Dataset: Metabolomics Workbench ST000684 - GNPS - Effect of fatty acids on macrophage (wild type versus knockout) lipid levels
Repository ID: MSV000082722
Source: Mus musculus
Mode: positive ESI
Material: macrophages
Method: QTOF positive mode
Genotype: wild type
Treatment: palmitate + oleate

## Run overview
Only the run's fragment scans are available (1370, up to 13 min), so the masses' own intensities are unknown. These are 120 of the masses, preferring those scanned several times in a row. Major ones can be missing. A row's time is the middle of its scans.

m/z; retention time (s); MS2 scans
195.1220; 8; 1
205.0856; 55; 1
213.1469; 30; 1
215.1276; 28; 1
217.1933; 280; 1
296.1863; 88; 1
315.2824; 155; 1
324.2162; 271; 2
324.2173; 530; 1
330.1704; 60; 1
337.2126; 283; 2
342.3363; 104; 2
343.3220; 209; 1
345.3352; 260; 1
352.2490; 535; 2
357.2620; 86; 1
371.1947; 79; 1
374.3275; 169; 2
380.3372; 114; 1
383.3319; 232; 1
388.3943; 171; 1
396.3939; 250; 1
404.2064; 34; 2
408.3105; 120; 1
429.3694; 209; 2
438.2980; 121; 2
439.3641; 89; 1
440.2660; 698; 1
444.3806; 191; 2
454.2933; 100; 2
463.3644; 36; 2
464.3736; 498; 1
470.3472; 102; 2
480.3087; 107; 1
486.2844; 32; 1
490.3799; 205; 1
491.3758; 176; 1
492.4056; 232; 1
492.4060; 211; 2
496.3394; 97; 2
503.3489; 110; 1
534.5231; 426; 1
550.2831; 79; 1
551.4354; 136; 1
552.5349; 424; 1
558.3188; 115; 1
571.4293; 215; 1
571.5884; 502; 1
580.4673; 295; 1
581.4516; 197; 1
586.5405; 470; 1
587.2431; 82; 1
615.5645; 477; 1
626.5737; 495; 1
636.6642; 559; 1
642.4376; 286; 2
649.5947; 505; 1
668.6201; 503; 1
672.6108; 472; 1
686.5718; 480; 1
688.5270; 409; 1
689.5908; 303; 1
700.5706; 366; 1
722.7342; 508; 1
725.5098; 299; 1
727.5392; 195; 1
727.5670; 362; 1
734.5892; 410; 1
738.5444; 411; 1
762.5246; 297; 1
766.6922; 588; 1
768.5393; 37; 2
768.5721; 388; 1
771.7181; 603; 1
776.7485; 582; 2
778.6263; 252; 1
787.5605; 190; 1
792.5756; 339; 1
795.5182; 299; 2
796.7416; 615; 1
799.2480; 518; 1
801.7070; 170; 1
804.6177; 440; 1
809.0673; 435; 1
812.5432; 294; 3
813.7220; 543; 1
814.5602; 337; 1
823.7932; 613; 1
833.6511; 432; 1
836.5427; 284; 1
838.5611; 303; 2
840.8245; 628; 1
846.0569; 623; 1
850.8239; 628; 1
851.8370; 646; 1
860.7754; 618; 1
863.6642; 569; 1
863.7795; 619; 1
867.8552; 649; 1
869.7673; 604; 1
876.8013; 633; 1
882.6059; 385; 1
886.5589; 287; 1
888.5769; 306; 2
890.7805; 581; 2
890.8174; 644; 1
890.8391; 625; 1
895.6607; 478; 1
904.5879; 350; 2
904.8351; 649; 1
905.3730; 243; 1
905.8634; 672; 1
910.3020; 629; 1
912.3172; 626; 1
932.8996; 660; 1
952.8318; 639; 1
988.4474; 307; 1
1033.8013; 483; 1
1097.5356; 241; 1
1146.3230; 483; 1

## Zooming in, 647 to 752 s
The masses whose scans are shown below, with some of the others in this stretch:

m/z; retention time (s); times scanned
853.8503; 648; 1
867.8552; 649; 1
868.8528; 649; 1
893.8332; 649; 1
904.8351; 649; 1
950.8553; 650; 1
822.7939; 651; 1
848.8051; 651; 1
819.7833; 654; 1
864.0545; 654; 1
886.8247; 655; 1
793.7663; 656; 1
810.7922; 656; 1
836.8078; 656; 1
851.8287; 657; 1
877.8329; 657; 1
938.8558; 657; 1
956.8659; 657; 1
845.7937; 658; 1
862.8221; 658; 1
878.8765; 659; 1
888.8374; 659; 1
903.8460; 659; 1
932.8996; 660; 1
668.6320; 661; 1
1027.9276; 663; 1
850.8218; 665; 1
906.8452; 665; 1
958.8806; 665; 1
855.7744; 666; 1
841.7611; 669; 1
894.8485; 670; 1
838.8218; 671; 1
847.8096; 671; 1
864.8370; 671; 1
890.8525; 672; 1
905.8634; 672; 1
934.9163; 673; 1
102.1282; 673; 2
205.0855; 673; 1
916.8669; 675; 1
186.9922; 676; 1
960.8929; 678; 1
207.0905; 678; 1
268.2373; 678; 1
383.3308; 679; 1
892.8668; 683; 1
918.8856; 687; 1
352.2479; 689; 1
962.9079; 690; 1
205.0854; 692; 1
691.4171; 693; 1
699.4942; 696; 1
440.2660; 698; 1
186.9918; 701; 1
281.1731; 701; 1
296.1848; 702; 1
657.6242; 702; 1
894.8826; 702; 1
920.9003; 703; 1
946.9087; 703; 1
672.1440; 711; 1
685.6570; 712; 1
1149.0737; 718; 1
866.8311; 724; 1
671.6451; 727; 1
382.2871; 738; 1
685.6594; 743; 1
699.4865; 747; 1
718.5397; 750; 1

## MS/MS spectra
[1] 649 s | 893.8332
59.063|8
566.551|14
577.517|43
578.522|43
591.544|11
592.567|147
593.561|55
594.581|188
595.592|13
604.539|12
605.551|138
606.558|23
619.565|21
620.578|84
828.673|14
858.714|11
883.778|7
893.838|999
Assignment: Best ion formula, uncertain: C56H110NO6+. The selected precursor is its M+1 isotope peak.

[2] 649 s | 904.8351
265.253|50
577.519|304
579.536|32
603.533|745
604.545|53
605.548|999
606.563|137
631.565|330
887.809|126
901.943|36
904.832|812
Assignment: Level 3: TG 54:2 | C57H106O6 | [M+NH4]+.
Peak assignments: 265.253 = C18H33O+ | 577.519 = C37H69O4+ | 603.533 = C39H71O4+ | 605.548 = C39H73O4+ | 631.565 = C41H75O4+ | 887.809 = C57H107O6+ loss of NH3 | 904.832 = C57H110NO6+ precursor

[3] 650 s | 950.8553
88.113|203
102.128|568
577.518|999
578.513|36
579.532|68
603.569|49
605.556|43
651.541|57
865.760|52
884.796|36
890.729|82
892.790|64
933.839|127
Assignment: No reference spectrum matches. No formula scored well. By mass alone: 102.128 C6H16N+, 88.113 C5H14N+.

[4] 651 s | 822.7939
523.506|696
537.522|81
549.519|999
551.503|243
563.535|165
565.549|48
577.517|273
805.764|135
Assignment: Composition C52H104NO5+; not identified further.

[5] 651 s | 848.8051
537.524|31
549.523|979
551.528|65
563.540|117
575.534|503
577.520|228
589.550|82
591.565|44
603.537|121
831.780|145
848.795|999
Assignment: Ion C54H106NO5+, likely [M+NH4]+ of C54H102O5; structure open. Likely class: Glycerolipids.
Peak assignments: 549.523 = C36H69O3+ | 563.540 = C37H71O3+ | 577.520 = C37H69O4+ | 831.780 = C54H103O5+ loss of NH3

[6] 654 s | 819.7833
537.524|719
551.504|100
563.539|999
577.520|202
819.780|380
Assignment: Ion C53H103O5+, likely [M+H]+ of C53H102O5; structure open. Likely class: Glycerolipids. This scan alone may not settle the call.
Peak assignments: 537.524 = C35H69O3+ | 551.504 = C35H67O4+ | 563.539 = C37H71O3+ | 577.520 = C37H69O4+ | 819.780 = C53H103O5+ precursor

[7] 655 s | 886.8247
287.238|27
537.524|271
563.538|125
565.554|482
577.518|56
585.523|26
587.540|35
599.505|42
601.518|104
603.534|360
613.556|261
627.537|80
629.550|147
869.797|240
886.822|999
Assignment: Best ion formula, uncertain: C57H108NO5+.
Peak assignments: 287.238 = C20H31O+ | 537.524 = C35H69O3+ | 563.538 = C37H71O3+ | 565.554 = C37H73O3+ | 577.518 = C37H69O4+ | 585.523 = C39H69O3+ | 587.540 = C39H71O3+ | 601.518 = C39H69O4+ | 603.534 = C39H71O4+ | 613.556 = C41H73O3+ | 629.550 = C41H73O4+ | 869.797 = C57H105O5+ loss of NH3 | 886.822 = C57H108NO5+ precursor

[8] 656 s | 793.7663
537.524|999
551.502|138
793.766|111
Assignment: Ion C51H101O5+, likely [M+H]+ of C51H100O5; structure open. Likely class: Glycerolipids.
Peak assignments: 537.524 = C35H69O3+ | 551.502 = C35H67O4+ | 793.766 = C51H101O5+ precursor

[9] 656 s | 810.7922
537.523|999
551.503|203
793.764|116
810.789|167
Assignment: Comes out with scan 8, and together they fit one molecule, C51H100O5, as [M+H]+ there and [M+NH4]+ here. That would make the ion C51H104NO5+.
Peak assignments: 537.523 = C35H69O3+ | 793.764 = C51H101O5+ loss of NH3 | 810.789 = C51H104NO5+ precursor

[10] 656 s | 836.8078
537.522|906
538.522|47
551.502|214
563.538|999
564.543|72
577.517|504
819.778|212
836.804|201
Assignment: Elutes with scan 6, and together they fit one molecule, C53H102O5, as [M+H]+ there and [M+NH4]+ here. So this ion is probably C53H106NO5+.
Peak assignments: 537.522 = C35H69O3+ | 551.502 = C35H67O4+ | 563.538 = C37H71O3+ | 819.778 = C53H103O5+ loss of NH3 | 836.804 = C53H106NO5+ precursor

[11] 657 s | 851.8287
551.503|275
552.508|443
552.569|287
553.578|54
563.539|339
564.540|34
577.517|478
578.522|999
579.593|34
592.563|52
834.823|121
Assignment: Best ion formula, uncertain: C54H108NO5+. The selected precursor is its M+1 isotope peak.

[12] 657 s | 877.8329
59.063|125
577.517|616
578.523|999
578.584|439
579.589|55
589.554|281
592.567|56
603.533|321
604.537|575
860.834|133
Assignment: Best ion formula, uncertain: C55H109N2O5+. Another ion of the same compound would help confirm this.
Peak assignments: 577.517 = C37H69O4+ | 578.584 = C38H76NO2+ | 592.567 = C38H74NO3+

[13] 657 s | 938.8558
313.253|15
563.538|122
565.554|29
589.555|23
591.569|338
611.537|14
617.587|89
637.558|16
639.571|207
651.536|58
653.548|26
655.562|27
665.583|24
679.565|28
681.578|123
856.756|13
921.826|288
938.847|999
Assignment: Ion C61H112NO5+, likely [M+NH4]+ of C61H108O5; structure open. Likely class: Glycerolipids.
Peak assignments: 313.253 = C22H33O+ | 563.538 = C37H71O3+ | 565.554 = C37H73O3+ | 589.555 = C39H73O3+ | 591.569 = C39H75O3+ | 611.537 = C41H71O3+ | 617.587 = C41H77O3+ | 637.558 = C43H73O3+ | 639.571 = C43H75O3+ | 653.548 = C43H73O4+ | 655.562 = C43H75O4+ | 665.583 = C45H77O3+ | 681.578 = C45H77O4+ | 921.826 = C61H109O5+ loss of NH3 | 938.847 = C61H112NO5+ precursor

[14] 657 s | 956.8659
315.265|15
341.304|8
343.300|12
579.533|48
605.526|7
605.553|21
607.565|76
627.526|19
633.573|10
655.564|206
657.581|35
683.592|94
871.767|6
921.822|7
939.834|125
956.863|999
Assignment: Level 3: TG 58:4 | C61H110O6 | [M+NH4]+.
Peak assignments: 343.300 = C24H39O+ | 579.533 = C37H71O4+ | 605.553 = C39H73O4+ | 607.565 = C39H75O4+ | 655.564 = C43H75O4+ | 657.581 = C43H77O4+ | 939.834 = C61H111O6+ loss of NH3 | 956.863 = C61H114NO6+ precursor

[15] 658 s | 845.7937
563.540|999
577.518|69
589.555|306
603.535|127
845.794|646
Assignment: Best ion formula, uncertain: C55H105O5+.
Peak assignments: 563.540 = C37H71O3+ | 577.518 = C37H69O4+ | 589.555 = C39H73O3+ | 603.535 = C39H71O4+ | 845.794 = C55H105O5+ precursor

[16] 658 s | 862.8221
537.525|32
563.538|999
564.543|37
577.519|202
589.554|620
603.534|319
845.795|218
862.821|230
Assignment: Best ion formula, uncertain: C55H108NO5+.
Peak assignments: 563.538 = C37H71O3+ | 577.519 = C37H69O4+ | 589.554 = C39H73O3+ | 845.795 = C55H105O5+ loss of NH3 | 862.821 = C55H108NO5+ precursor

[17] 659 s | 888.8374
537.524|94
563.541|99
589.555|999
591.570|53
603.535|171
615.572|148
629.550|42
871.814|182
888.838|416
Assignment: Best ion formula, uncertain: C57H110NO5+.
Peak assignments: 537.524 = C35H69O3+ | 563.541 = C37H71O3+ | 589.555 = C39H73O3+ | 591.570 = C39H75O3+ | 603.535 = C39H71O4+ | 615.572 = C41H75O3+ | 871.814 = C57H107O5+ loss of NH3 | 888.838 = C57H110NO5+ precursor

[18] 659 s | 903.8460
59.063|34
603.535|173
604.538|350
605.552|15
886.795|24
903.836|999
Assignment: Best ion formula, uncertain: C57H111N2O5+. Another ion of the same compound would help confirm this.
Peak assignments: 603.535 = C39H71O4+ | 604.538 = C39H72O4+• | 605.552 = C39H73O4+

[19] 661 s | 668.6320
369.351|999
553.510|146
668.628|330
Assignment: Fragments are those of a cholesteryl ester. Mass fits CE 18:1, C45H78O2, as [M+NH4]+.
Peak assignments: 369.351 = C27H45+ | 668.628 = C45H82NO2+ precursor

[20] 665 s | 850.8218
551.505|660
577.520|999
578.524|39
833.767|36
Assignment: Best ion formula, uncertain: C54H108NO5+.

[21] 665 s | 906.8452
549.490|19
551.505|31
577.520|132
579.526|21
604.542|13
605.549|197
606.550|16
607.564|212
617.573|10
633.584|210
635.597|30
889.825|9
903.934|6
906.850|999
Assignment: Level 3: TG 54:1 | C57H108O6 | [M+NH4]+.
Peak assignments: 549.490 = C35H65O4+ | 551.505 = C35H67O4+ | 577.520 = C37H69O4+ | 605.549 = C39H73O4+ | 607.564 = C39H75O4+ | 617.573 = C37H77O6+ | 633.584 = C41H77O4+ | 635.597 = C41H79O4+ | 889.825 = C57H109O6+ loss of NH3 | 906.850 = C57H112NO6+ precursor

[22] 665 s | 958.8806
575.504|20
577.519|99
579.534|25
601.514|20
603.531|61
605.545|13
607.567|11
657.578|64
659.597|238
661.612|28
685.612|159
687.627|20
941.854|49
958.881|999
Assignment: Level 3: TG 58:3 | C61H112O6 | [M+NH4]+. Sum composition; the individual chains are not resolved.
Peak assignments: 575.504 = C37H67O4+ | 577.519 = C37H69O4+ | 579.534 = C37H71O4+ | 603.531 = C39H71O4+ | 607.567 = C39H75O4+ | 657.578 = C43H77O4+ | 659.597 = C43H79O4+ | 661.612 = C43H81O4+ | 685.612 = C45H81O4+ | 687.627 = C45H83O4+ | 941.854 = C61H113O6+ loss of NH3 | 958.881 = C61H116NO6+ precursor

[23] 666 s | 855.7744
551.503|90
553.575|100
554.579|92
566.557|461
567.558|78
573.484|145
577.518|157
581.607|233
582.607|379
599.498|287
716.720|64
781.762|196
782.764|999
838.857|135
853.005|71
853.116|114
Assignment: Best ion formula, uncertain: C54H104NaO5+. Another ion of the same compound would help confirm this.

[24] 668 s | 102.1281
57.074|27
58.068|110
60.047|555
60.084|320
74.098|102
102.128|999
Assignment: Best ion formula, uncertain: C6H16N+. Possibly formed in the source.

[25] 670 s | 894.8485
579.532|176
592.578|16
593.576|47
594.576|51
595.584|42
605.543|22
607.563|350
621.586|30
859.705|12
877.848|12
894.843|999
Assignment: Level 3: TG 53:0 | C56H108O6 | [M+NH4]+.
Peak assignments: 579.532 = C37H71O4+ | 607.563 = C39H75O4+ | 894.843 = C56H112NO6+ precursor

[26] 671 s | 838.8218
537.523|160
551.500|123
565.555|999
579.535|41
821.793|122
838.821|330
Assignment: Best ion formula, uncertain: C53H108NO5+.
Peak assignments: 537.523 = C35H69O3+ | 565.555 = C37H73O3+ | 821.793 = C53H105O5+ loss of NH3 | 838.821 = C53H108NO5+ precursor

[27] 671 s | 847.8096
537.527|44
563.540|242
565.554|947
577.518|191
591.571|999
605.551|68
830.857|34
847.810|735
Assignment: Ion C55H107O5+, likely [M+H]+ of C55H106O5; structure open. Likely class: Glycerolipids.
Peak assignments: 537.527 = C35H69O3+ | 563.540 = C37H71O3+ | 565.554 = C37H73O3+ | 577.518 = C37H69O4+ | 591.571 = C39H75O3+ | 605.551 = C39H73O4+ | 847.810 = C55H107O5+ precursor

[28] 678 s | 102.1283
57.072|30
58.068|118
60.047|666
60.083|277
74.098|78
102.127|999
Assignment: Best ion formula, uncertain: C6H16N+.

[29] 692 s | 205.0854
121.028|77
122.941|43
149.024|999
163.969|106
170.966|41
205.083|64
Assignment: Likely Monobutyl phthalate, CCCCOC(=O)c1ccccc1C(=O)O or a close isomer (C12H14O4, [M+H-H2O]+). Likely class: Benzene and substituted derivatives.
Structure candidates for C12H14O4 [M+H-H2O]+, most likely first: Monobutyl phthalate, CCCCOC(=O)c1ccccc1C(=O)O, p=0.40 | not listed, p=0.60
Peak assignments: 121.028 = C7H5O2+ loss of C5H8O | 149.024 = C8H5O3+ loss of C4H8

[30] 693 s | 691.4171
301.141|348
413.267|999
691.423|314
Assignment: Best ion formula, uncertain: C40H60NaO8+. This scan alone may not settle the call.
Peak assignments: 301.141 = C16H22NaO4+ | 691.423 = C40H60NaO8+ precursor

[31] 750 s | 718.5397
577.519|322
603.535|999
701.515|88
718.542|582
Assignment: [M+H]+ of PE 34:1, C39H76NO8P (rule-based lipid annotation). Sum composition; the individual chains are not resolved.
Peak assignments: 577.519 = C37H69O4+ | 701.515 = C39H74O8P+ loss of NH3 | 718.542 = C39H77NO8P+ precursor

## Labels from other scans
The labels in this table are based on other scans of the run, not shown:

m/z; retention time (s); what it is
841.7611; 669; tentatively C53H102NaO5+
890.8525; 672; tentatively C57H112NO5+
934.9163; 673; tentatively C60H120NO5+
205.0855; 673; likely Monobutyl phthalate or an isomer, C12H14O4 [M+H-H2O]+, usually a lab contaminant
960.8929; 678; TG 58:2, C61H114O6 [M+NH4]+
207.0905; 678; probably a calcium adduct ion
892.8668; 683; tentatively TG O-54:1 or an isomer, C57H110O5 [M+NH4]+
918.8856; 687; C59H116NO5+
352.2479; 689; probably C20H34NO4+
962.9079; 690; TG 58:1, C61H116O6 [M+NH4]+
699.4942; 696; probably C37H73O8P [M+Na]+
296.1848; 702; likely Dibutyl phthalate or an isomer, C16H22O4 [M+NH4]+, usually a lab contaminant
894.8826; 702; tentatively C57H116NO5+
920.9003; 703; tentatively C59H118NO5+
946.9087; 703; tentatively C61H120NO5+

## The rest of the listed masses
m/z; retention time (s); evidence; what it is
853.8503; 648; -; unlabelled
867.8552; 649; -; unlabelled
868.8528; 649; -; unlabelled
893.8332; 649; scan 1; perhaps an isotope peak of C56H110NO6+
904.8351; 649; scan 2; TG 54:2, C57H106O6 [M+NH4]+
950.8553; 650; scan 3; unlabelled
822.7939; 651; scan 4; probably C52H104NO5+
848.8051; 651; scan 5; probably C54H102O5 [M+NH4]+
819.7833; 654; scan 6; probably C53H102O5 [M+H]+
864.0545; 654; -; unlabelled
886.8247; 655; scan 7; tentatively C57H108NO5+
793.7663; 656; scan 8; probably C51H100O5 [M+H]+
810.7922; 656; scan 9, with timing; probably [M+NH4]+ of the molecule that gives 793.7663 (C51H100O5)
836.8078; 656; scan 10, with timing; probably [M+NH4]+ of the molecule that gives 819.7833 (C53H102O5)
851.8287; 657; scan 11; perhaps an isotope peak of C54H108NO5+
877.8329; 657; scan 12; tentatively C55H109N2O5+
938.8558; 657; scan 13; probably C61H108O5 [M+NH4]+
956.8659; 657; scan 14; TG 58:4, C61H110O6 [M+NH4]+
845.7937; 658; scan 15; tentatively C55H105O5+
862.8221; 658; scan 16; tentatively C55H108NO5+
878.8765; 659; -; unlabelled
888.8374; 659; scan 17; tentatively C57H110NO5+
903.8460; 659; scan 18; tentatively C57H111N2O5+
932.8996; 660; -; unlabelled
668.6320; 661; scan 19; CE 18:1, C45H78O2 [M+NH4]+
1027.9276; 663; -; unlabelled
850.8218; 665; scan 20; tentatively C54H108NO5+
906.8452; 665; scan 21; TG 54:1, C57H108O6 [M+NH4]+
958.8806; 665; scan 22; TG 58:3, C61H112O6 [M+NH4]+
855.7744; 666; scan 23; tentatively C54H104NaO5+
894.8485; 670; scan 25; TG 53:0, C56H108O6 [M+NH4]+
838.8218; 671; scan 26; tentatively C53H108NO5+
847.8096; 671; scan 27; probably C55H106O5 [M+H]+
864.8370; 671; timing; probably [M+NH4]+ of the molecule that gives 847.8096 (C55H106O5)
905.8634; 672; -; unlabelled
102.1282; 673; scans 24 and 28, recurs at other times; tentatively C6H16N+ (perhaps background, or a peak's tail)
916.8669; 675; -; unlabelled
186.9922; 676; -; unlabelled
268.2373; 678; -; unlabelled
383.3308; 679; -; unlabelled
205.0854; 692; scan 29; likely Monobutyl phthalate or an isomer, C12H14O4 [M+H-H2O]+, usually a lab contaminant
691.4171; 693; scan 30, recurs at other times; tentatively C40H60NaO8+ (perhaps background, or a peak's tail)
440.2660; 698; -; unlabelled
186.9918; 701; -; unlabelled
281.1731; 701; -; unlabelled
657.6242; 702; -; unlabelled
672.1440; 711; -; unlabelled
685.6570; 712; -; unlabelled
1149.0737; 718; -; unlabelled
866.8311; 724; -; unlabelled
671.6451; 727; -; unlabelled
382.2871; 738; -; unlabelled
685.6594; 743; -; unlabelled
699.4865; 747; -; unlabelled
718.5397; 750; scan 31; PE 34:1, C39H76NO8P [M+H]+

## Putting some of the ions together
- At 654 s, 2 masses probably come from one molecule, C53H102O5: 819.7833 [M+H]+ and 836.8078 [M+NH4]+.
- At 656 s, 2 masses probably come from one molecule, C51H100O5: 793.7663 [M+H]+ and 810.7922 [M+NH4]+.
- At 671 s, 2 masses probably come from one molecule, C55H106O5: 847.8096 [M+H]+ and 864.8370 [M+NH4]+.